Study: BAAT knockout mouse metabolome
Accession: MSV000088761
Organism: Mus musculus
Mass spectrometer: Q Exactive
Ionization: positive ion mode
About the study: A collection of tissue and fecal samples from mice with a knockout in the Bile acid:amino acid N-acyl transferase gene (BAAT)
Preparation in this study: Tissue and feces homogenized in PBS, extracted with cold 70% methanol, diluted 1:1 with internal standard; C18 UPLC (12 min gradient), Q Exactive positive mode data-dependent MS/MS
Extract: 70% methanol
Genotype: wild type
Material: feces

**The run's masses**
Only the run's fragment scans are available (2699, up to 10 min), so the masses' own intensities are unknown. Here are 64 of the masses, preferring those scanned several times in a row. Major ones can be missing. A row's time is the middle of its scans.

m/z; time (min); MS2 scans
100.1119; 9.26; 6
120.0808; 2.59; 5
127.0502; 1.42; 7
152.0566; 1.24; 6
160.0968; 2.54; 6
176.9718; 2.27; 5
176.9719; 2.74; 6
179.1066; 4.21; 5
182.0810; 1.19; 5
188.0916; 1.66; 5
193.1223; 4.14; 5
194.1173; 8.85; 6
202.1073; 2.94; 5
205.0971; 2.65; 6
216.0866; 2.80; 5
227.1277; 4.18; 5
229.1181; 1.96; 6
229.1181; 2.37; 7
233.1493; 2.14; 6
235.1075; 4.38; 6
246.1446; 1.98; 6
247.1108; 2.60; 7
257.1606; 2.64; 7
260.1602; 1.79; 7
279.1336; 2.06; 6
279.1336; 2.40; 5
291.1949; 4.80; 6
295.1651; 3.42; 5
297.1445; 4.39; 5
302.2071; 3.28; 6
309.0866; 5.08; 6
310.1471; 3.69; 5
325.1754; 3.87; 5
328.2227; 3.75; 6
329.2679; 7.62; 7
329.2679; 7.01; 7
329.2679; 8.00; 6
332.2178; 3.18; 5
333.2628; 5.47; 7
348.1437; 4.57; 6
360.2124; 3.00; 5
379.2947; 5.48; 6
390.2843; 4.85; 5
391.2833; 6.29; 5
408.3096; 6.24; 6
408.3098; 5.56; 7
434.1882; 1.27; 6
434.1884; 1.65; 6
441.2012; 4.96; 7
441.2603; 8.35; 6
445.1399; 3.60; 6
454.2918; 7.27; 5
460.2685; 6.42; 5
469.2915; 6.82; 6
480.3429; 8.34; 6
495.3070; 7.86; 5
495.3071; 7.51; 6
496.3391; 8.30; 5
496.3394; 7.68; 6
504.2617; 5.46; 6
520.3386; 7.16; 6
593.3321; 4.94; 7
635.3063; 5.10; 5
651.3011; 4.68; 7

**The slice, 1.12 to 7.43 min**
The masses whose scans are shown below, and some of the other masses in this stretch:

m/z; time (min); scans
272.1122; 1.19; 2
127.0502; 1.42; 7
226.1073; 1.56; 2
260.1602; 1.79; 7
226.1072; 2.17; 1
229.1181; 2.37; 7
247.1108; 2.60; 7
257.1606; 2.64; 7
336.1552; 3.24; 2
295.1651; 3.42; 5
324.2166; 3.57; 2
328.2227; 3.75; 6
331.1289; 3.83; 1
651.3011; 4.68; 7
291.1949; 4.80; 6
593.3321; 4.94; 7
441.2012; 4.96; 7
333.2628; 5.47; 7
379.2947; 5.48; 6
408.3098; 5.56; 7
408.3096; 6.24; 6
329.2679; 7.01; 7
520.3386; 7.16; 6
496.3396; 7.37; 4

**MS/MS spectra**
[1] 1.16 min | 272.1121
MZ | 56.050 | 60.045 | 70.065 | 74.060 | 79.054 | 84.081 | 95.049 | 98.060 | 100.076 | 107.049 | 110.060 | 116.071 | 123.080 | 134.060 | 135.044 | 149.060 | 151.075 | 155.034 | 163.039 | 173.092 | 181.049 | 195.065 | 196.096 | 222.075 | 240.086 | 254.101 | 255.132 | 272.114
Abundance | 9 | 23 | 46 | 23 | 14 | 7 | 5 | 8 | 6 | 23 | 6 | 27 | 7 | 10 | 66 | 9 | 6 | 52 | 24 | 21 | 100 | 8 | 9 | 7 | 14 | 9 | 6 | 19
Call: Composition C12H18NO6+; not identified further. (p = 0.98).
Peak formulas, by exact mass: m/z 272.114 precursor | m/z 254.101 C12H16NO5+ (loss of H2O) | m/z 240.086 C11H14NO5+ (loss of CH4O) | m/z 222.075 C11H12NO4+ | m/z 196.096 C10H14NO3+ (loss of C2H4O3) | m/z 195.065 C10H11O4+ (loss of C2H7NO2) | m/z 181.049 C9H9O4+ (loss of C3H9NO2) | m/z 163.039 C9H7O3+ | m/z 155.034 C7H7O4+ (loss of C5H11NO2) | m/z 151.075 C9H11O2+ (loss of C3H7NO4) | m/z 149.060 C9H9O2+ (loss of C3H9NO4) | m/z 135.044 C8H7O2+ (loss of C4H11NO4) | m/z 134.060 C8H8NO+ (loss of C4H10O5) | m/z 123.080 C8H11O+ (loss of C4H7NO5) | m/z 116.071 C5H10NO2+ (loss of C7H8O4) | m/z 110.060 C6H8NO+ (loss of C6H10O5) | m/z 107.049 C7H7O+ (loss of C5H11NO5) | m/z 100.076 C5H10NO+ (loss of C7H8O5) | m/z 98.060 C5H8NO+ (loss of C7H10O5) | m/z 95.049 C6H7O+ (loss of C6H11NO5) | m/z 84.081 C5H10N+ (loss of C7H8O6) | m/z 79.054 C6H7+ (loss of C6H11NO6) | m/z 74.060 C3H8NO+ (loss of C9H10O5) | m/z 70.065 C4H8N+ | m/z 60.045 C2H6NO+ | m/z 56.050 C3H6N+

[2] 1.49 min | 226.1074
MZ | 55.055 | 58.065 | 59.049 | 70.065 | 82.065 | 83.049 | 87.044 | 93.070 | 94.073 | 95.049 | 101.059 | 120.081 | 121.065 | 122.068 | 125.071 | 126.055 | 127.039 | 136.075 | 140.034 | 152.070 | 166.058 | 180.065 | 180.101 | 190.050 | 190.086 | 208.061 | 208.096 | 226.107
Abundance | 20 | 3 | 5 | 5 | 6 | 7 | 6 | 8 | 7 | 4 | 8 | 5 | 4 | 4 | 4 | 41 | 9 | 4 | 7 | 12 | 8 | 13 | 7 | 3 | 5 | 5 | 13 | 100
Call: Likely formula C11H15NO4 ([M+H]+, ion C11H16NO4+). (p = 0.87).
Ranked candidates for C11H15NO4 [M+H]+: 5-(3-hydroxy-2-methyl-4-oxo-1-pyridinyl)pentanoic acid, Cc1c(O)c(=O)ccn1CCCCC(=O)O, p=0.04 | Cc1cc(O)cc(=O)n1CCCCC(=O)O (in silico), p=0.04 | 4-(3,4-dimethyl-2,5-dioxopyrrol-1-yl)pentanoic acid, CC1=C(C)C(=O)N(C(C)CCC(=O)O)C1=O, p=0.03 | not listed, p=0.89
Peak formulas, by exact mass: m/z 226.107 precursor | m/z 208.096 C11H14NO3+ (loss of H2O) | m/z 190.086 C11H12NO2+ (loss of 2 H2O) | m/z 180.101 C10H14NO2+ (loss of CH2O2) | m/z 180.065 C9H10NO3+ (loss of C2H6O) | m/z 152.070 C8H10NO2+ (loss of C3H6O2) | m/z 140.034 C6H6NO3+ (loss of C5H10O) | m/z 136.075 C8H10NO+ (loss of C3H6O3) | m/z 127.039 C6H7O3+ (loss of C5H9NO) | m/z 126.055 C6H8NO2+ (loss of C5H8O2) | m/z 121.065 C8H9O+ (loss of C3H7NO3) | m/z 120.081 C8H10N+ (loss of C3H6O4) | m/z 101.059 C5H9O2+ (loss of C6H7NO2) | m/z 95.049 C6H7O+ (loss of C5H9NO3) | m/z 93.070 C7H9+ (loss of C4H7NO4) | m/z 87.044 C4H7O2+ (loss of C7H9NO2) | m/z 83.049 C5H7O+ (loss of C6H9NO3) | m/z 82.065 C5H8N+ (loss of C6H8O4) | m/z 70.065 C4H8N+ (loss of C7H8O4) | m/z 59.049 C3H7O+ (loss of C8H9NO3) | m/z 58.065 C3H8N+ (loss of C8H8O4) | m/z 55.055 C4H7+ (loss of C7H9NO4)

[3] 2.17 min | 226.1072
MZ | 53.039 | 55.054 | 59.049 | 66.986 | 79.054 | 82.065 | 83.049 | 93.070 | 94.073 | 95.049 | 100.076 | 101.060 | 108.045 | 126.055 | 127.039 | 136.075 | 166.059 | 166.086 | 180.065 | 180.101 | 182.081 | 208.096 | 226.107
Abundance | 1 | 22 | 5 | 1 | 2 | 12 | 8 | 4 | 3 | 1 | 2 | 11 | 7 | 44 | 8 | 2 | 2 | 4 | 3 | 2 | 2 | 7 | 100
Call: Composition C11H16NO4+; not identified further. (p = 0.99).
Peak formulas, by exact mass: m/z 226.107 precursor | m/z 208.096 C11H14NO3+ (loss of H2O) | m/z 180.065 C9H10NO3+ (loss of C2H6O) | m/z 166.086 C9H12NO2+ (loss of C2H4O2) | m/z 136.075 C8H10NO+ (loss of C3H6O3) | m/z 127.039 C6H7O3+ (loss of C5H9NO) | m/z 126.055 C6H8NO2+ (loss of C5H8O2) | m/z 108.045 C6H6NO+ (loss of C5H10O3) | m/z 101.060 C5H9O2+ (loss of C6H7NO2) | m/z 100.076 C5H10NO+ (loss of C6H6O3) | m/z 93.070 C7H9+ (loss of C4H7NO4) | m/z 83.049 C5H7O+ (loss of C6H9NO3) | m/z 82.065 C5H8N+ (loss of C6H8O4) | m/z 79.054 C6H7+ (loss of C5H9NO4) | m/z 59.049 C3H7O+ (loss of C8H9NO3) | m/z 55.054 C4H7+ (loss of C7H9NO4)

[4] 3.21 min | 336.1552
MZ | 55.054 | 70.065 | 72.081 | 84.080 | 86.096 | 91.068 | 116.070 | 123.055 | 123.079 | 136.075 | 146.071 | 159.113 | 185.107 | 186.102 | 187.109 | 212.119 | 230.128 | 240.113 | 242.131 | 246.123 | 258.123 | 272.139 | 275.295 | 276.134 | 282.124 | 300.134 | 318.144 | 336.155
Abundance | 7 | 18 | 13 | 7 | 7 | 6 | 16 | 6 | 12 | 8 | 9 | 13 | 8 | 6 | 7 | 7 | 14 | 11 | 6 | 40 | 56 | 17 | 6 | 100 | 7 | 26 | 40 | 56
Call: Ion formula probably C16H22N3O5+. (p = 0.69).
Peak formulas, by exact mass: m/z 336.155 precursor | m/z 318.144 C16H20N3O4+ (loss of H2O) | m/z 300.134 C16H18N3O3+ (loss of 2 H2O) | m/z 282.124 C16H16N3O2+ (loss of 3 H2O) | m/z 276.134 C14H18N3O3+ (loss of C2H4O2) | m/z 272.139 C15H18N3O2+ (loss of CH2O2 + H2O) | m/z 258.123 C14H16N3O2+ (loss of C2H6O3) | m/z 246.123 C13H16N3O2+ (loss of C3H6O3) | m/z 240.113 C14H14N3O+ | m/z 230.128 C13H16N3O+ (loss of C3H6O4) | m/z 186.102 C11H12N3+ (loss of C5H10O5) | m/z 185.107 C12H13N2+ (loss of C4H9NO5) | m/z 159.113 C7H15N2O2+ (loss of C9H7NO3) | m/z 146.071 C8H8N3+ (loss of C8H14O5) | m/z 136.075 C8H10NO+ | m/z 123.079 C6H9N3+• | m/z 123.055 C6H7N2O+ | m/z 116.070 C5H10NO2+ | m/z 86.096 C5H12N+ | m/z 84.080 C5H10N+ | m/z 72.081 C4H10N+ | m/z 70.065 C4H8N+ | m/z 55.054 C4H7+

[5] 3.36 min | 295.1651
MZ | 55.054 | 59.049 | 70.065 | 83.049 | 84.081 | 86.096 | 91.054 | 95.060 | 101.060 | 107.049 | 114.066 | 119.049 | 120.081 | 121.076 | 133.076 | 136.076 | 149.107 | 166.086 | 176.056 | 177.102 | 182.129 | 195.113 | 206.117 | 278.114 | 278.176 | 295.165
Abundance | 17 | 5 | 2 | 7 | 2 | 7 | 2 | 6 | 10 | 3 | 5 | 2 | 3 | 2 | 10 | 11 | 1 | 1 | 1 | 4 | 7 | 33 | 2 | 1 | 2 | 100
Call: Composition C15H23N2O4+; not identified further. (p = 1.00).
Peak formulas, by exact mass: m/z 295.165 precursor | m/z 206.117 C12H16NO2+ (loss of C3H7NO2) | m/z 195.113 C10H15N2O2+ (loss of C5H8O2) | m/z 177.102 C10H13N2O+ (loss of C5H10O3) | m/z 136.076 C8H10NO+ (loss of C7H13NO3) | m/z 133.076 C8H9N2+ (loss of C7H14O4) | m/z 121.076 C7H9N2+ (loss of C8H14O4) | m/z 120.081 C8H10N+ (loss of C7H13NO4) | m/z 119.049 C8H7O+ (loss of C7H16N2O3) | m/z 107.049 C7H7O+ (loss of C8H16N2O3) | m/z 101.060 C5H9O2+ (loss of C10H14N2O2) | m/z 95.060 C5H7N2+ | m/z 91.054 C7H7+ | m/z 86.096 C5H12N+ | m/z 84.081 C5H10N+ | m/z 83.049 C5H7O+ | m/z 70.065 C4H8N+ | m/z 59.049 C3H7O+ | m/z 55.054 C4H7+

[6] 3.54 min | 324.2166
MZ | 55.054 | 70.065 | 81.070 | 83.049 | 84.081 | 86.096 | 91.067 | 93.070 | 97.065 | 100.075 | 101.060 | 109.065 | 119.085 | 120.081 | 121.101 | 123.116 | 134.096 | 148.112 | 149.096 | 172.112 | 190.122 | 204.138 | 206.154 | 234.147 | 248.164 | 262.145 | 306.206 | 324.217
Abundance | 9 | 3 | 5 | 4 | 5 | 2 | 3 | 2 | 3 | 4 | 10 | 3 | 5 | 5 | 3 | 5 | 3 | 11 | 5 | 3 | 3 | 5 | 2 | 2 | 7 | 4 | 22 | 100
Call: Composition C18H30NO4+; not identified further. (p = 0.99).
Peak formulas, by exact mass: m/z 324.217 precursor | m/z 306.206 C18H28NO3+ (loss of H2O) | m/z 248.164 C15H22NO2+ (loss of C3H8O2) | m/z 206.154 C13H20NO+ (loss of C5H10O3) | m/z 204.138 C13H18NO+ (loss of C5H12O3) | m/z 190.122 C12H16NO+ (loss of C6H14O3) | m/z 172.112 C12H14N+ | m/z 149.096 C10H13O+ (loss of C8H17NO3) | m/z 148.112 C10H14N+ (loss of C8H16O4) | m/z 134.096 C9H12N+ (loss of C9H18O4) | m/z 123.116 C9H15+ | m/z 121.101 C9H13+ | m/z 120.081 C8H10N+ | m/z 119.085 C9H11+ | m/z 109.065 C7H9O+ | m/z 101.060 C5H9O2+ | m/z 100.075 C5H10NO+ | m/z 97.065 C6H9O+ | m/z 93.070 C7H9+ | m/z 86.096 C5H12N+ | m/z 84.081 C5H10N+ | m/z 83.049 C5H7O+ | m/z 81.070 C6H9+ | m/z 70.065 C4H8N+ | m/z 55.054 C4H7+

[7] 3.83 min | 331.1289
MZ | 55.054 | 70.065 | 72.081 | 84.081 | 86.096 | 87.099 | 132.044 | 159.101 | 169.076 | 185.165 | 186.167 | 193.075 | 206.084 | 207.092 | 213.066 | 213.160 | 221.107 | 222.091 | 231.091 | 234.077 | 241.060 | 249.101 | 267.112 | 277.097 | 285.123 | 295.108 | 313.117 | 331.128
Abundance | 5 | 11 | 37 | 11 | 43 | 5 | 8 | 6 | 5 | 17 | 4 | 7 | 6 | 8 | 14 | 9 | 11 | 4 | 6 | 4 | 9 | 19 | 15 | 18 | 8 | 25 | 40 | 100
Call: Ion formula probably C17H19N2O5+. (p = 0.55).
Ranked candidates for C17H18N2O5 [M+H]+: CC(O)C(O)CC(O)c1nc(C(=O)O)cc2c1[nH]c1ccccc12 (in silico), p=0.05 | O=C(O)c1cc2c([nH]c3ccccc32)c(C(O)CCC(O)CO)n1 (in silico), p=0.03 | O=C(O)CCCc1[nH]c2ccnc3c2c1C1=CCC(O)C1OC3O, p=0.03 | not listed, p=0.89
Peak formulas, by exact mass: m/z 331.128 precursor | m/z 313.117 C17H17N2O4+ (loss of H2O) | m/z 295.108 C17H15N2O3+ (loss of 2 H2O) | m/z 285.123 C16H17N2O3+ (loss of CH2O2) | m/z 277.097 C17H13N2O2+ (loss of 3 H2O) | m/z 267.112 C16H15N2O2+ (loss of CH2O2 + H2O) | m/z 249.101 C16H13N2O+ | m/z 241.060 C13H9N2O3+ (loss of C4H10O2) | m/z 231.091 C16H11N2+ | m/z 222.091 C15H12NO+ (loss of C2H7NO4) | m/z 221.107 C15H13N2+ (loss of C2H6O5) | m/z 213.066 C12H9N2O2+ (loss of C5H10O3) | m/z 207.092 C14H11N2+ (loss of C3H8O5) | m/z 206.084 C14H10N2+• | m/z 193.075 C13H9N2+ (loss of C4H10O5) | m/z 169.076 C11H9N2+ (loss of C6H10O5) | m/z 132.044 C8H6NO+ (loss of C9H13NO4) | m/z 86.096 C5H12N+ | m/z 84.081 C5H10N+ | m/z 72.081 C4H10N+ | m/z 70.065 C4H8N+ | m/z 55.054 C4H7+

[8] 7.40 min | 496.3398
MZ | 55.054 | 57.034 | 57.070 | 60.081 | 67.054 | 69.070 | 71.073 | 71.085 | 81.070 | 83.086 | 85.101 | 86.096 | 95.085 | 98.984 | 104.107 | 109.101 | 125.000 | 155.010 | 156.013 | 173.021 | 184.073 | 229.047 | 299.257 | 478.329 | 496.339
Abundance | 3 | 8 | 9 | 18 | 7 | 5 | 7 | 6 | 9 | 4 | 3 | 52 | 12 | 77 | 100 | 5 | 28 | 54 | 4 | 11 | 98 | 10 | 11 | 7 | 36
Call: Fragments are those of a lysophosphatidylcholine. Mass fits LPC 16:0, C24H50NO7P, as [M+H]+.
Peak formulas, by exact mass: m/z 496.339 precursor | m/z 478.329 C24H49NO6P+ (loss of H2O) | m/z 299.257 C18H35O3+ (loss of C6H16NO4P) | m/z 229.047 C6H14O7P+ | m/z 184.073 C5H15NO4P+ | m/z 173.021 C3H10O6P+ | m/z 155.010 C3H8O5P+ | m/z 125.000 C2H6O4P+ | m/z 109.101 C8H13+ | m/z 104.107 C5H14NO+ | m/z 98.984 H4O4P+ | m/z 95.085 C7H11+ | m/z 86.096 C5H12N+ | m/z 81.070 C6H9+ | m/z 71.085 C5H11+ | m/z 69.070 C5H9+ | m/z 67.054 C5H7+ | m/z 60.081 C3H10N+ | m/z 57.070 C4H9+ | m/z 57.034 C3H5O+

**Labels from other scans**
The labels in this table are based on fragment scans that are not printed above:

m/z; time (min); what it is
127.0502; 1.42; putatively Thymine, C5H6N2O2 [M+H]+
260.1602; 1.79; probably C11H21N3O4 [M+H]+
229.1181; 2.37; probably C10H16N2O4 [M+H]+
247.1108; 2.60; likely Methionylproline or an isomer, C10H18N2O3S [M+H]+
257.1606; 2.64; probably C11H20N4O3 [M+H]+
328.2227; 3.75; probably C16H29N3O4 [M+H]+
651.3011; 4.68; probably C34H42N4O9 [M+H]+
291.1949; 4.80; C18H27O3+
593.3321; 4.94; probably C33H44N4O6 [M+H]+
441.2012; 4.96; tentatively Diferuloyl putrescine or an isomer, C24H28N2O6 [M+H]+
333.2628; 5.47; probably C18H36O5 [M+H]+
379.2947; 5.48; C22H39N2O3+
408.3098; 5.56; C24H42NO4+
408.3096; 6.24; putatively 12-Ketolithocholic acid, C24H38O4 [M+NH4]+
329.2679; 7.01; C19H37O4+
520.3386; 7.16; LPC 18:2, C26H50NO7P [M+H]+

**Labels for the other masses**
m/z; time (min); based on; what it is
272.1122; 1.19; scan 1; C12H18NO6+
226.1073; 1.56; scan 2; probably C11H15NO4 [M+H]+
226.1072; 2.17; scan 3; C11H16NO4+
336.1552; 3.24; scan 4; tentatively C16H22N3O5+
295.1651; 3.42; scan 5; C15H23N2O4+
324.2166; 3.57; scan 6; C18H30NO4+
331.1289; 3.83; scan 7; tentatively C17H19N2O5+
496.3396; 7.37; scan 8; LPC 16:0, C24H50NO7P [M+H]+